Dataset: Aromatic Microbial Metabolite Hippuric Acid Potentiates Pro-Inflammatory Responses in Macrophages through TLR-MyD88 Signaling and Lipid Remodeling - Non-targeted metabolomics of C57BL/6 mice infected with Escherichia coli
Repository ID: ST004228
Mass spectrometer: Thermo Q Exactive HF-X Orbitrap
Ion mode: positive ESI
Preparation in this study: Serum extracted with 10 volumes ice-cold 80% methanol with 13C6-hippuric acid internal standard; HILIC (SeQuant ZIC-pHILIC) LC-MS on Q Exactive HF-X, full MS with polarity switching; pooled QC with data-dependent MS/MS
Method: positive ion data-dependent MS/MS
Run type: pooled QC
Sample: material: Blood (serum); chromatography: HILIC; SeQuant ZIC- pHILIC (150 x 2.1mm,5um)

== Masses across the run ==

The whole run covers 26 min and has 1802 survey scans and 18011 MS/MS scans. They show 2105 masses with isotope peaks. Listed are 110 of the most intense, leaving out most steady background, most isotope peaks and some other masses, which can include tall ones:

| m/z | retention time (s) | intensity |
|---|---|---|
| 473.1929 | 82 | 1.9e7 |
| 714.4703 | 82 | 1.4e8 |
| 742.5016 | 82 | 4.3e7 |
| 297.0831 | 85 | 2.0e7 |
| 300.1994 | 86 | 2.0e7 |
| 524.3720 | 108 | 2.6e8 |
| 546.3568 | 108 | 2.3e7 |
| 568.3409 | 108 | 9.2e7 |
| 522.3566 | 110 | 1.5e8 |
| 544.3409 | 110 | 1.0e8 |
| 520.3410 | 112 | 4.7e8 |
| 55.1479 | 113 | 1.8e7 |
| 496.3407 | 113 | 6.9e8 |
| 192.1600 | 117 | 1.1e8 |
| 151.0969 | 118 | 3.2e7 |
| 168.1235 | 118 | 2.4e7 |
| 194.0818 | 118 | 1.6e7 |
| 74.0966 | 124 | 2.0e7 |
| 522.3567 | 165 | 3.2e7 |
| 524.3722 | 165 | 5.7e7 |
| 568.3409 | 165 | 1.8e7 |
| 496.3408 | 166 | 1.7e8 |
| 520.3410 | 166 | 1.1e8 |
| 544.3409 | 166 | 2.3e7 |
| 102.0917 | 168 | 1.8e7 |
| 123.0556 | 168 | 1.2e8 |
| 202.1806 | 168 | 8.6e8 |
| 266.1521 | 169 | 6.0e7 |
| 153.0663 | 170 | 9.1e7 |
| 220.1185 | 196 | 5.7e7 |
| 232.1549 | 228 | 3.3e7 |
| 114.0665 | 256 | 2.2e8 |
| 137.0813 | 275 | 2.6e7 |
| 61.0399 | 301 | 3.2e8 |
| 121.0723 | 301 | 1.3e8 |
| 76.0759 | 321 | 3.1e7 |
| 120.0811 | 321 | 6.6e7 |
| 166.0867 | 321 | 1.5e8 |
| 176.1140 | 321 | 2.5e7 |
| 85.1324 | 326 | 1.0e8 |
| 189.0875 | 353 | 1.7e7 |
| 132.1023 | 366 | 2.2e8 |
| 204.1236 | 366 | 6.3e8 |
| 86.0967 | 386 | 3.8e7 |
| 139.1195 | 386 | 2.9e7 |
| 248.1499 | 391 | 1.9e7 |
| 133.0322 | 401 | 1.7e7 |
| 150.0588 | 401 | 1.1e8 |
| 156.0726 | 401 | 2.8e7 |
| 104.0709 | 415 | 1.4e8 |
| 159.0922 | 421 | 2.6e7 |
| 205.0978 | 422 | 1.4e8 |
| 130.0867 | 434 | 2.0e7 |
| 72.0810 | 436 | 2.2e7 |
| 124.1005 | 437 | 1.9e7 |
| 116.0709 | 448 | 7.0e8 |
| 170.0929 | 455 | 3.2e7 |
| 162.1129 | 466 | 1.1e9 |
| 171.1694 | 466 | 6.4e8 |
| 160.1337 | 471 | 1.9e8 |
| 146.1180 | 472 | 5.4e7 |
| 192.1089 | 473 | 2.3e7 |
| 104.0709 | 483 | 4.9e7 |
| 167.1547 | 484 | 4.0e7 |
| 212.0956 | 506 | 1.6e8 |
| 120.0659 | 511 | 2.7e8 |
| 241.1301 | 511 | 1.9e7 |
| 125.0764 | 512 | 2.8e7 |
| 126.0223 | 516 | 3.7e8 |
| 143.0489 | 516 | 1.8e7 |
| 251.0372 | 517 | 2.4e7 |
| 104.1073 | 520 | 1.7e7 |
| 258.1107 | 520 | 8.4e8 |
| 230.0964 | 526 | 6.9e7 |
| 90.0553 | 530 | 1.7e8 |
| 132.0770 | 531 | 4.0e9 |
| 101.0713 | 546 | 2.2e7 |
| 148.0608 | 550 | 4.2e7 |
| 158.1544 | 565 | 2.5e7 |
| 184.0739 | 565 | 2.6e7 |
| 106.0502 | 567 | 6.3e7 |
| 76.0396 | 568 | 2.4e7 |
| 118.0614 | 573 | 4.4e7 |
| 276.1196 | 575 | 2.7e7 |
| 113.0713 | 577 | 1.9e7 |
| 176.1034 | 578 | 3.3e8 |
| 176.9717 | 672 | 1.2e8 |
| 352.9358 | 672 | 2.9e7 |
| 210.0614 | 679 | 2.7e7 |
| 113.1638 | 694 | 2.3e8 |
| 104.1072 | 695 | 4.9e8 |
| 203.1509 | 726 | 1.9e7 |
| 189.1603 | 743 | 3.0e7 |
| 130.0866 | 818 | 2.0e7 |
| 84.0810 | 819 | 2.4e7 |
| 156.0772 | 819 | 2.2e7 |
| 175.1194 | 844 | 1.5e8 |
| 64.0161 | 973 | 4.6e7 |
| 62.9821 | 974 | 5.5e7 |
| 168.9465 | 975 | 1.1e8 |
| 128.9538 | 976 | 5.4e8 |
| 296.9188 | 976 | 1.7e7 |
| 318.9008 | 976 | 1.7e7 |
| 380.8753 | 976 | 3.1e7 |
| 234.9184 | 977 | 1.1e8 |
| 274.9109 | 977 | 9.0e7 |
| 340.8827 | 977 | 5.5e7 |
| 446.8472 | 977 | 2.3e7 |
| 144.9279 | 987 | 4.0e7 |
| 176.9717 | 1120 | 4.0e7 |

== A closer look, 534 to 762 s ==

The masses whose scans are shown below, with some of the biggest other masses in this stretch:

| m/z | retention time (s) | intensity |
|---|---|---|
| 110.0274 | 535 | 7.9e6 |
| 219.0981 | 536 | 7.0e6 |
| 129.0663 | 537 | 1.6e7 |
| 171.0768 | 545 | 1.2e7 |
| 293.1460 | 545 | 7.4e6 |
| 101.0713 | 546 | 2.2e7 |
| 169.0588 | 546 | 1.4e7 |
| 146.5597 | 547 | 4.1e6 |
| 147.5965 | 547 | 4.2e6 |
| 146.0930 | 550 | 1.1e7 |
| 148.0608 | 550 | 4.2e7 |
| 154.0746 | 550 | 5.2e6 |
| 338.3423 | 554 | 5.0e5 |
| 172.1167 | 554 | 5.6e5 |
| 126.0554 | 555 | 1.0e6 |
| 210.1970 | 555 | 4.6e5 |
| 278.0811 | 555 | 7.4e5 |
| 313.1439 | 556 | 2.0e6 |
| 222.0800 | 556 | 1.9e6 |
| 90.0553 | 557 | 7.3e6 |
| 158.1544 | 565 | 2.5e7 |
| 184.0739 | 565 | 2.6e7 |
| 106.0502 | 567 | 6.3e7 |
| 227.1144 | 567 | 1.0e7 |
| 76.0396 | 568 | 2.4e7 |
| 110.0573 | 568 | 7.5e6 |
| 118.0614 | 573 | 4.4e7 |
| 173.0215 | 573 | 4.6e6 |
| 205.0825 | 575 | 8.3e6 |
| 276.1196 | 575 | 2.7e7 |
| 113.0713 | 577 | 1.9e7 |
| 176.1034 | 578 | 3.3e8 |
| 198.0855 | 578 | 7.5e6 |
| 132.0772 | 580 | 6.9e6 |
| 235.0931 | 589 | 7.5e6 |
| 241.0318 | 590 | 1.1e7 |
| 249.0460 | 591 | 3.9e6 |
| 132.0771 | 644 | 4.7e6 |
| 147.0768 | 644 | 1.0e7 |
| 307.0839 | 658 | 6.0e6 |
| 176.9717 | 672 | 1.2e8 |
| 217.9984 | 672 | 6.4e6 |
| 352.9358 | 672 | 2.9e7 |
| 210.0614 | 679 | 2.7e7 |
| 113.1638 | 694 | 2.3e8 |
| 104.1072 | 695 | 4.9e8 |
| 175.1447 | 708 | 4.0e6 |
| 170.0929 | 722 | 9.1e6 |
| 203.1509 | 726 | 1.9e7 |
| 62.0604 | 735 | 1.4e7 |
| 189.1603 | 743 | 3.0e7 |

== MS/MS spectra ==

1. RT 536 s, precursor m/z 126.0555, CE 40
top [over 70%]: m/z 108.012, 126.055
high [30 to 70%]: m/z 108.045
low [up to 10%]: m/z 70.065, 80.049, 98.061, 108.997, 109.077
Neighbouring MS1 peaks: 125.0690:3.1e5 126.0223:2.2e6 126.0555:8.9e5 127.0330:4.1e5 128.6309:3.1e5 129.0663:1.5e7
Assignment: Ion formula C6H8NO2+; adduct and structure open. Possibly formed in the source. The spectrum may be mixed.

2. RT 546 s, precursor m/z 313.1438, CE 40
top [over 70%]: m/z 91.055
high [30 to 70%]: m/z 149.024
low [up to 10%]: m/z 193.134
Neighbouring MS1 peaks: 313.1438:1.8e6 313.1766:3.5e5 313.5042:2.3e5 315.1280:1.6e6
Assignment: [M+H]+ of C19H20O4; probably Benzyl butyl phthalate, CCCCOC(=O)c1ccccc1C(=O)OCc1ccccc1 or a near isomer. (p = 0.86). Likely class: Benzene and substituted derivatives.
Fragment ions: 91.055: C7H7+ | 149.024: C8H5O3+ (C11H16O lost)

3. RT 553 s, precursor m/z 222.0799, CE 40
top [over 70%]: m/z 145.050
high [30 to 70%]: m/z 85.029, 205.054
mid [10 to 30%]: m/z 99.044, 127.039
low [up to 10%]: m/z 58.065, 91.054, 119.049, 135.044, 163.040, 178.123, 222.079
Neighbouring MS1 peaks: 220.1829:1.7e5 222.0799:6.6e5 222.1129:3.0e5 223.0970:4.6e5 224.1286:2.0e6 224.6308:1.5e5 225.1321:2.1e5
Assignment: C8H16NO4S+ fits the precursor's mass; [M+H]+ of C8H15NO4S. Structure not assigned.
Fragment ions: 58.065: C3H8N+ (C5H8O4S lost) | 85.029: C4H5O2+ (C4H11NO2S lost) | 91.054: C7H7+ | 99.044: C5H7O2+ (C3H9NO2S lost) | 119.049: C8H7O+ | 127.039: C6H7O3+ | 135.044: C8H7O2+ | 145.050: C6H9O4+ (C2H7NS lost) | 205.054: C8H13O4S+ (NH3 lost) | 222.079: C8H16NO4S+ (precursor)

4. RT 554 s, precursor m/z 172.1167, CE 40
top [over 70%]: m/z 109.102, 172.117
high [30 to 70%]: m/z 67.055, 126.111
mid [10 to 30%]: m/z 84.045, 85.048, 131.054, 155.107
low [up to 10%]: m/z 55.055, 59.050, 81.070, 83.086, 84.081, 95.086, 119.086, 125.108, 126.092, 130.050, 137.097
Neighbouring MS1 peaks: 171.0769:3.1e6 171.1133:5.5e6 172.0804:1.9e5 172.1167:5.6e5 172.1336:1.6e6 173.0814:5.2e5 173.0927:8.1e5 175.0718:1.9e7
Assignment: Best ion formula, uncertain: C9H18NS+. (p = 0.80) The spectrum may be mixed.
Fragment ions: 55.055: C4H7+ (C5H11NS lost) | 67.055: C5H7+ (C4H11NS lost) | 81.070: C6H9+ (C3H9NS lost) | 83.086: C6H11+ (C3H7NS lost) | 84.081: C5H10N+ (C4H8S lost) | 95.086: C7H11+ (C2H7NS lost) | 109.102: C8H13+ (CH5NS lost) | 172.117: C9H18NS+ (precursor)

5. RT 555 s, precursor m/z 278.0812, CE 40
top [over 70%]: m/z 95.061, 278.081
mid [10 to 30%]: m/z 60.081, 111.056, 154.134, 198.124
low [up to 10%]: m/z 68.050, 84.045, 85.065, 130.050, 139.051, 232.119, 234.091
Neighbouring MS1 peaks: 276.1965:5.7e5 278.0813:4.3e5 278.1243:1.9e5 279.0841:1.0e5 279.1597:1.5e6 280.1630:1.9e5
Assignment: Likely formula C9H16N3O5S ([M]+, ion C9H16N3O5S+). (p = 0.91). Likely class: Carboxylic acids and derivatives.
Fragment ions: 60.081: C3H10N+ | 68.050: C4H6N+ | 84.045: C4H6NO+ (C5H10N2O4S lost) | 85.065: C5H9O+ (C4H7N3O4S lost) | 95.061: C5H7N2+ (C4H9NO5S lost) | 111.056: C5H7N2O+ (C4H9NO4S lost) | 130.050: C5H8NO3+ (C4H8N2O2S lost) | 139.051: C6H7N2O2+ (C3H9NO3S lost) | 154.134: C8H16N3+ (CO5S lost) | 198.124: C9H16N3O2+ (SO3 lost) | 234.091: C8H16N3O3S+ (CO2 lost) | 278.081: C9H16N3O5S+ (precursor)
Possible structures (probability): C[N+](C)(C)C(Cc1cnc(S(=O)(=O)O)[nH]1)C(=O)[O-] as [M]+, p=0.15 | C[N+](C)(C)C(Cc1cn(S(=O)(=O)O)cn1)C(=O)O as [M]+ (in silico), p=0.09 | not listed, p=0.76

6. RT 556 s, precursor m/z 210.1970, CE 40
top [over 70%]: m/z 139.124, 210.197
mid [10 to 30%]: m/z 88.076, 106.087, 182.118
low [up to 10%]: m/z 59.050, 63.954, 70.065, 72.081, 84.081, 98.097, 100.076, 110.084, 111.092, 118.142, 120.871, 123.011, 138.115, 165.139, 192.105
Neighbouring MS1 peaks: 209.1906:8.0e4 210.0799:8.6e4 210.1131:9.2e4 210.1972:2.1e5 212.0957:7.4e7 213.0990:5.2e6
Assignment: Best ion formula, uncertain: C12H24N3+. (p = 0.51).
Fragment ions: 70.065: C4H8N+ (C8H16N2 lost) | 72.081: C4H10N+ (C8H14N2 lost) | 84.081: C5H10N+ (C7H14N2 lost) | 98.097: C6H12N+ (C6H12N2 lost) | 111.092: C6H11N2+ (C6H13N lost) | 139.124: C8H15N2+ (C4H9N lost) | 165.139: C10H17N2+ (C2H7N lost) | 210.197: C12H24N3+ (precursor)

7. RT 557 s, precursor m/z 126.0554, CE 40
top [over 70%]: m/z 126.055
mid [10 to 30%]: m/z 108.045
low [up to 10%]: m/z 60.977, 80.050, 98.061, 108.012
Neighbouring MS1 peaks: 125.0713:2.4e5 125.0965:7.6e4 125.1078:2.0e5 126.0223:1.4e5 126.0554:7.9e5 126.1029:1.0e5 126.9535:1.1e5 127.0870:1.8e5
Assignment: Likely formula C6H7NO2 ([M+H]+, ion C6H8NO2+). (p = 0.75).
Fragment ions: 80.050: C5H6N+ (CH2O2 lost) | 98.061: C5H8NO+ (CO lost) | 108.045: C6H6NO+ (H2O lost) | 126.055: C6H8NO2+ (precursor)
Possible structures for C6H7NO2 [M+H]+ (probability): 4-hydroxy-3-azabicyclo[3.2.0]hept-6-en-2-one, O=C1NC(O)C2C=CC12, p=0.06 | 2-hydroxy-4-azaspiro[2.4]hept-6-en-5-one, O=C1C=CC2(CC2O)N1, p=0.04 | 2-oxo-3,4-dihydro-1H-pyridine-3-carbaldehyde, O=CC1CC=CNC1=O, p=0.03 | not listed, p=0.87

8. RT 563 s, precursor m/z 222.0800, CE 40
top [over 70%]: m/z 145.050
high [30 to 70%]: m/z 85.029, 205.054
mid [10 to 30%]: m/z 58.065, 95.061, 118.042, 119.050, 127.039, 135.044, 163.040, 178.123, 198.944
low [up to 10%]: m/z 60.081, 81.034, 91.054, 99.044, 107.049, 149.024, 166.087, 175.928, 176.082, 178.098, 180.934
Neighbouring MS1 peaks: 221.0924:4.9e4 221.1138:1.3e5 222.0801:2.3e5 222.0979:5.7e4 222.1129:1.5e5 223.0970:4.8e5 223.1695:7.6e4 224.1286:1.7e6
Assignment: Formula only (level 4): C8H15NO4S, [M+H]+.
Fragment ions: 58.065: C3H8N+ (C5H8O4S lost) | 60.081: C3H10N+ (C5H6O4S lost) | 81.034: C5H5O+ | 85.029: C4H5O2+ (C4H11NO2S lost) | 91.054: C7H7+ | 99.044: C5H7O2+ (C3H9NO2S lost) | 107.049: C7H7O+ | 118.042: C8H6O+• | 119.050: C8H7O+ | 127.039: C6H7O3+ | 135.044: C8H7O2+ | 145.050: C6H9O4+ (C2H7NS lost) | 205.054: C8H13O4S+ (NH3 lost)

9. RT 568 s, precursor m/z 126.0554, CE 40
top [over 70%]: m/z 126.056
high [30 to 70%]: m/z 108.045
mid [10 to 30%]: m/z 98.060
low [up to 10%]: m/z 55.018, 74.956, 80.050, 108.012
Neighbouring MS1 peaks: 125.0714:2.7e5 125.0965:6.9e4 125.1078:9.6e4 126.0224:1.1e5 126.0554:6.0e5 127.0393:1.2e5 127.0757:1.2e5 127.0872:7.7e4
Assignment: Ion formula C6H8NO2+; adduct and structure open. Possibly formed in the source. (p = 1.00).
Fragment ions: 55.018: C3H3O+ (C3H5NO lost) | 80.050: C5H6N+ (CH2O2 lost) | 98.060: C5H8NO+ (CO lost) | 108.045: C6H6NO+ (H2O lost) | 126.056: C6H8NO2+ (precursor)

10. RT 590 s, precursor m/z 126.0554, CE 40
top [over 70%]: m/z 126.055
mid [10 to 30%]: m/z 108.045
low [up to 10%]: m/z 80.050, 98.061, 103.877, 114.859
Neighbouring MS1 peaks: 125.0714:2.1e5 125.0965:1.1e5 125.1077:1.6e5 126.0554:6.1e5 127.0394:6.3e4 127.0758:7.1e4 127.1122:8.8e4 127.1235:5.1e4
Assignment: Likely formula C6H7NO2 ([M+H]+, ion C6H8NO2+). (p = 0.88).
Fragment ions: 80.050: C5H6N+ (CH2O2 lost) | 98.061: C5H8NO+ (CO lost) | 108.045: C6H6NO+ (H2O lost) | 126.055: C6H8NO2+ (precursor)

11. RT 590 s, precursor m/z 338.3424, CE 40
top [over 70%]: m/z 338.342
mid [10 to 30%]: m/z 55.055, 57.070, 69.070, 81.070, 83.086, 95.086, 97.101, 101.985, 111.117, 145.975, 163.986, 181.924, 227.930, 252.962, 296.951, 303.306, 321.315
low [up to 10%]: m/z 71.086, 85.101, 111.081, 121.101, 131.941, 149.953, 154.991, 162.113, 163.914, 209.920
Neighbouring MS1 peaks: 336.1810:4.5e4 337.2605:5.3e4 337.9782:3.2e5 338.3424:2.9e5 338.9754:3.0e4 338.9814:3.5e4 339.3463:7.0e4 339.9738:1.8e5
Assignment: Ion formula C22H44NO+; adduct and structure open. (p = 0.99).
Fragment ions: 55.055: C4H7+ | 57.070: C4H9+ | 69.070: C5H9+ | 71.086: C5H11+ | 81.070: C6H9+ | 83.086: C6H11+ | 85.101: C6H13+ | 95.086: C7H11+ | 97.101: C7H13+ | 111.081: C7H11O+ | 111.117: C8H15+ | 121.101: C9H13+ | 303.306: C22H39+ (H2O + NH3 lost) | 321.315: C22H41O+ (NH3 lost) | 338.342: C22H44NO+ (precursor)

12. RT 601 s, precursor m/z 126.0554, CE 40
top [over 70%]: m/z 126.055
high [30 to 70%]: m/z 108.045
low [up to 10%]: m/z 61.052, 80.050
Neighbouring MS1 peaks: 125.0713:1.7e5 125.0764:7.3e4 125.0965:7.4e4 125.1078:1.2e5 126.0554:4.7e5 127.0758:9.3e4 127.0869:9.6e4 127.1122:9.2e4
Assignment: Ion formula C6H8NO2+; adduct and structure open. (p = 0.98).
Fragment ions: 80.050: C5H6N+ (CH2O2 lost) | 108.045: C6H6NO+ (H2O lost) | 126.055: C6H8NO2+ (precursor)

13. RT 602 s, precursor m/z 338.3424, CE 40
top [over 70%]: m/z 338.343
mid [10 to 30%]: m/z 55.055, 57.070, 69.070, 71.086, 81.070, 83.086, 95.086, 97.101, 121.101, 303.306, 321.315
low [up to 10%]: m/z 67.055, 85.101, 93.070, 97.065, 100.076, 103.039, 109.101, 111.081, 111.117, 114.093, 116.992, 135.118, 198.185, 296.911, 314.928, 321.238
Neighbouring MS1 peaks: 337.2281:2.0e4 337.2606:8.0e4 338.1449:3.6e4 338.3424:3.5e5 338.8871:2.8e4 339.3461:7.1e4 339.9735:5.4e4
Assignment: Ion formula C22H44NO+; adduct and structure open. A better scan would help confirm this. (p = 0.97).
Fragment ions: 55.055: C4H7+ | 57.070: C4H9+ | 67.055: C5H7+ | 69.070: C5H9+ | 71.086: C5H11+ | 81.070: C6H9+ | 83.086: C6H11+ | 85.101: C6H13+ | 93.070: C7H9+ | 95.086: C7H11+ | 97.065: C6H9O+ | 97.101: C7H13+ | 100.076: C5H10NO+ | 109.101: C8H13+ | 111.081: C7H11O+ | 111.117: C8H15+ | 121.101: C9H13+ | 135.118: C10H15+ | 303.306: C22H39+ (H2O + NH3 lost) | 321.315: C22H41O+ (NH3 lost) | 338.343: C22H44NO+ (precursor)

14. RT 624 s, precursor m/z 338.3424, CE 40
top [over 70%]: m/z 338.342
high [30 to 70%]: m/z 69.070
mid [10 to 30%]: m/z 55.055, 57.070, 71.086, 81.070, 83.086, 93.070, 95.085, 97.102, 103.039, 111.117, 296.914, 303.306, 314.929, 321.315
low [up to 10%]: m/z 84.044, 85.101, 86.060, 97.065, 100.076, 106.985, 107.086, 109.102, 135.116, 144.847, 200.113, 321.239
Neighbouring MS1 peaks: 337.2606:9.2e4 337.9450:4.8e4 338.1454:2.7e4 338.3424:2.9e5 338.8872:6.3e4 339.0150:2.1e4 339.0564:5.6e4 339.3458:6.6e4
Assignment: Probably FA 22:1 amide, C22H43NO, as [M+H]+. (p = 0.83).
Fragment ions: 55.055: C4H7+ | 57.070: C4H9+ | 69.070: C5H9+ | 71.086: C5H11+ | 81.070: C6H9+ | 83.086: C6H11+ | 84.044: C4H6NO+ | 85.101: C6H13+ | 86.060: C4H8NO+ | 93.070: C7H9+ | 95.085: C7H11+ | 97.065: C6H9O+ | 97.102: C7H13+ | 100.076: C5H10NO+ | 107.086: C8H11+ | 109.102: C8H13+ | 111.117: C8H15+ | 303.306: C22H39+ (H2O + NH3 lost) | 321.315: C22H41O+ (NH3 lost) | 338.342: C22H44NO+ (precursor)

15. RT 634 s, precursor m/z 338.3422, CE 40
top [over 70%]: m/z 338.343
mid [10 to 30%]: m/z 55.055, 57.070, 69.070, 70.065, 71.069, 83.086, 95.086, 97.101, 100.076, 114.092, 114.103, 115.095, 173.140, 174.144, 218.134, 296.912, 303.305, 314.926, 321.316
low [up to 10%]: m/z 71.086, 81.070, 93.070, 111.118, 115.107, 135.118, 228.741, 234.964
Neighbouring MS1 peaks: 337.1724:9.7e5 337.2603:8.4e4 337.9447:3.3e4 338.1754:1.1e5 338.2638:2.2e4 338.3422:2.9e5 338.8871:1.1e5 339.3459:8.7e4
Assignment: Ion formula C22H44NO+; adduct and structure open. (p = 1.00).
Fragment ions: 55.055: C4H7+ | 57.070: C4H9+ | 69.070: C5H9+ | 70.065: C4H8N+ | 71.086: C5H11+ | 81.070: C6H9+ | 83.086: C6H11+ | 93.070: C7H9+ | 95.086: C7H11+ | 97.101: C7H13+ | 100.076: C5H10NO+ | 111.118: C8H15+ | 114.092: C6H12NO+ | 135.118: C10H15+ | 303.305: C22H39+ (H2O + NH3 lost) | 321.316: C22H41O+ (NH3 lost) | 338.343: C22H44NO+ (precursor)

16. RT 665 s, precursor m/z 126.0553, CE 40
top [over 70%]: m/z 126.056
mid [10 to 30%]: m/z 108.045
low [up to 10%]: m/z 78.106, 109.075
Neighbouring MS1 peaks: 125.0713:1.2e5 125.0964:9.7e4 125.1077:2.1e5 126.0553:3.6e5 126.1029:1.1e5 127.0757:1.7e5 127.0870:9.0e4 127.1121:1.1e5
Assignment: Ion formula C6H8NO2+; adduct and structure open. (p = 0.97).
Fragment ions: 108.045: C6H6NO+ (H2O lost) | 126.056: C6H8NO2+ (precursor)

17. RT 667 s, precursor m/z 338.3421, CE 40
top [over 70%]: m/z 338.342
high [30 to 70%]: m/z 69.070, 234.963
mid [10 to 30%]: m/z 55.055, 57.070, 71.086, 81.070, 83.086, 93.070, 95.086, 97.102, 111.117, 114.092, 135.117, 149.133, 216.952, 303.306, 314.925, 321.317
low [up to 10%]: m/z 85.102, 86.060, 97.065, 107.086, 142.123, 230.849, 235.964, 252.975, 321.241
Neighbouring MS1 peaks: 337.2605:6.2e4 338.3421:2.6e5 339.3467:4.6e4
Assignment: Best ion formula, uncertain: C22H44NO+. (p = 0.88).
Fragment ions: 55.055: C4H7+ | 57.070: C4H9+ | 69.070: C5H9+ | 71.086: C5H11+ | 81.070: C6H9+ | 83.086: C6H11+ | 85.102: C6H13+ | 86.060: C4H8NO+ | 93.070: C7H9+ | 95.086: C7H11+ | 97.065: C6H9O+ | 97.102: C7H13+ | 107.086: C8H11+ | 111.117: C8H15+ | 114.092: C6H12NO+ | 135.117: C10H15+ | 142.123: C8H16NO+ (C14H28 lost) | 149.133: C11H17+ | 303.306: C22H39+ (H2O + NH3 lost) | 338.342: C22H44NO+ (precursor)

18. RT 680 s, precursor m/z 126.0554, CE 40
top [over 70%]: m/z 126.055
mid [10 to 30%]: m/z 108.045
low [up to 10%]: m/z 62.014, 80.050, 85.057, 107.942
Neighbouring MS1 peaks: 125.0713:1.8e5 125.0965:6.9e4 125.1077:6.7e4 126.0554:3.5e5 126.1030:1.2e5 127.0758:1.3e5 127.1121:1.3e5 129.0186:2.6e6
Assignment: Ion formula C6H8NO2+; adduct and structure open. (p = 0.99).
Fragment ions: 80.050: C5H6N+ (CH2O2 lost) | 108.045: C6H6NO+ (H2O lost) | 126.055: C6H8NO2+ (precursor)

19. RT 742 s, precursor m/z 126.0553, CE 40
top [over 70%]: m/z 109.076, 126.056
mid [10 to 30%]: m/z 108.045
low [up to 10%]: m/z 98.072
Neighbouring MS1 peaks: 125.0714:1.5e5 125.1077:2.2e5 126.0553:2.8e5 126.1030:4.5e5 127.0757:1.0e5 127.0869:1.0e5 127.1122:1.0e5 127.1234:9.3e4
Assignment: Best ion formula, uncertain: C6H8NO2+. The spectrum may be mixed.

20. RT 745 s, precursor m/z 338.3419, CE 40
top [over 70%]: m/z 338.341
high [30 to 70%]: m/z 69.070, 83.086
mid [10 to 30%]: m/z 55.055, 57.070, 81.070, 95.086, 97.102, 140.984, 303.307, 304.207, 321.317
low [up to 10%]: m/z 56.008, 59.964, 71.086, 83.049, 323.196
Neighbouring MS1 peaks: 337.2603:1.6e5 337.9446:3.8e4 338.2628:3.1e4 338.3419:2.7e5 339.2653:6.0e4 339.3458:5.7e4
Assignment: Ion formula C22H44NO+; adduct and structure open. (p = 1.00).
Fragment ions: 55.055: C4H7+ | 57.070: C4H9+ | 69.070: C5H9+ | 71.086: C5H11+ | 81.070: C6H9+ | 83.049: C5H7O+ | 83.086: C6H11+ | 95.086: C7H11+ | 97.102: C7H13+ | 321.317: C22H41O+ (NH3 lost) | 338.341: C22H44NO+ (precursor)

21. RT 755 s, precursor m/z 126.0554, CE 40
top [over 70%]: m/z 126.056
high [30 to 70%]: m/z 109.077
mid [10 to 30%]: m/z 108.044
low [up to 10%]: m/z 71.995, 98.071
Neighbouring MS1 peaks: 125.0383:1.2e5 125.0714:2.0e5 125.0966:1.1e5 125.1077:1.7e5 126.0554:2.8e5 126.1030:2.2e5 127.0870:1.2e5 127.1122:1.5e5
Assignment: Best ion formula, uncertain: C6H8NO2+. The spectrum may be mixed.

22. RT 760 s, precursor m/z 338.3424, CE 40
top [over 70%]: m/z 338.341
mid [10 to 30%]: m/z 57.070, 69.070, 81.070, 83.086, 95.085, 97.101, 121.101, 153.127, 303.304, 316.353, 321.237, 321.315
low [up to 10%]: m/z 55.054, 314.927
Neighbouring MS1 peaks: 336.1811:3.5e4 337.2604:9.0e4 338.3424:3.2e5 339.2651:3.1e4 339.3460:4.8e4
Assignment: Ion formula C22H44NO+; adduct and structure open. (p = 1.00).
Fragment ions: 55.054: C4H7+ | 57.070: C4H9+ | 69.070: C5H9+ | 81.070: C6H9+ | 83.086: C6H11+ | 95.085: C7H11+ | 97.101: C7H13+ | 121.101: C9H13+ | 153.127: C10H17O+ (C12H27N lost) | 321.315: C22H41O+ (NH3 lost) | 338.341: C22H44NO+ (precursor)

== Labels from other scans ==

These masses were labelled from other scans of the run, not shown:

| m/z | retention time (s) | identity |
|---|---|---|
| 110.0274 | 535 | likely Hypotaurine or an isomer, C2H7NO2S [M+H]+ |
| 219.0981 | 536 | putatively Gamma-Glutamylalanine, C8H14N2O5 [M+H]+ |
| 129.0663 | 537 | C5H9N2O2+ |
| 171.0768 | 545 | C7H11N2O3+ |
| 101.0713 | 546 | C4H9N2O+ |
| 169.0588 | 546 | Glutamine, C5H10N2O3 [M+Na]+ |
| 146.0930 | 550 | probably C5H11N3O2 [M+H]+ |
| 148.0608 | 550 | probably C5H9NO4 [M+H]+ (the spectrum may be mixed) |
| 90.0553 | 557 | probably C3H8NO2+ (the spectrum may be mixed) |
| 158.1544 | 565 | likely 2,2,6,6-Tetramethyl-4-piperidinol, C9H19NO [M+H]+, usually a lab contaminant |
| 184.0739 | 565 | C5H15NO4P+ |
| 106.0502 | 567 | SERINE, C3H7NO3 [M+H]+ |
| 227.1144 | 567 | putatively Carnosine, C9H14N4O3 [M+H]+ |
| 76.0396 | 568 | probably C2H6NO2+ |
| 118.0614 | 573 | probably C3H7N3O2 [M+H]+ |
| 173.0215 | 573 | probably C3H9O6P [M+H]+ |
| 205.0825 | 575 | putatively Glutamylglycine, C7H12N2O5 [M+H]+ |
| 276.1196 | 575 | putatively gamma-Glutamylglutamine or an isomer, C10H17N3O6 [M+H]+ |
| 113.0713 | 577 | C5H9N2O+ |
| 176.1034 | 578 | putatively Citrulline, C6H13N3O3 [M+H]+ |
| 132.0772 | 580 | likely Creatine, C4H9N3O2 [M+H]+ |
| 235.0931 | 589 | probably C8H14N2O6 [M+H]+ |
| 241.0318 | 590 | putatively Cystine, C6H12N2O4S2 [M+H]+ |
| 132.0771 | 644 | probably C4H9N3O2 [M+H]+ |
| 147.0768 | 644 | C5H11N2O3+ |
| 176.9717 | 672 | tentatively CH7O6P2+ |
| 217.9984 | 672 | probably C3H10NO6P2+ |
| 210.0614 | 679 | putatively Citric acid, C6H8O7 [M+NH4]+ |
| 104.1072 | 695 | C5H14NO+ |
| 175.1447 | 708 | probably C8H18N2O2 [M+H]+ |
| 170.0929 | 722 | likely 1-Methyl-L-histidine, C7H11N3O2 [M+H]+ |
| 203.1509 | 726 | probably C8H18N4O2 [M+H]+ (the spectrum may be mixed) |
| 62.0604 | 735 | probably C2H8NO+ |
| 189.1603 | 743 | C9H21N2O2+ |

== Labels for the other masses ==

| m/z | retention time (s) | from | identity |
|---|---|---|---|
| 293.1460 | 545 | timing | probably [2M+H]+ of the molecule that gives 169.0588 (Glutamine) |
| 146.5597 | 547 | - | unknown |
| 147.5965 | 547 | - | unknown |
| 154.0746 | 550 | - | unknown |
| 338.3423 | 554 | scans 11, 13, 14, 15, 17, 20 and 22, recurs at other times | likely FA 22:1 amide, C22H43NO [M+H]+, usually a lab contaminant (perhaps background, or a peak's tail) |
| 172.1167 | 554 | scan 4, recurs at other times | tentatively C9H18NS+ (the spectrum may be mixed) (perhaps background, or a peak's tail) |
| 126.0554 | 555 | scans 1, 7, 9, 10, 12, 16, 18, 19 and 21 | probably C6H7NO2 [M+H]+ |
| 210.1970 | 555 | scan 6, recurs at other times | tentatively C12H24N3+ (perhaps background, or a peak's tail) |
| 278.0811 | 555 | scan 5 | probably C9H16N3O5S [M]+ |
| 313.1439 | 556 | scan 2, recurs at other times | likely Benzyl butyl phthalate or an isomer, C19H20O4 [M+H]+, usually a lab contaminant (perhaps background, or a peak's tail) |
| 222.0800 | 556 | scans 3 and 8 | probably C8H15NO4S [M+H]+ |
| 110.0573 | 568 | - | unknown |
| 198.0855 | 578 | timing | probably [M+Na]+ of the molecule that gives 176.1034 (putatively Citrulline) |
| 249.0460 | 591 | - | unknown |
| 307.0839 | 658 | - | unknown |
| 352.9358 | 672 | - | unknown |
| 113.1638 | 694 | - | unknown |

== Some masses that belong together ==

- At 546 s, 2 masses probably come from one molecule, Glutamine (C5H10N2O3): 169.0588 [M+Na]+ and 293.1460 [2M+H]+.
- At 578 s, 2 masses probably come from one molecule, putatively Citrulline (C6H13N3O3): 176.1034 [M+H]+ and 198.0855 [M+Na]+.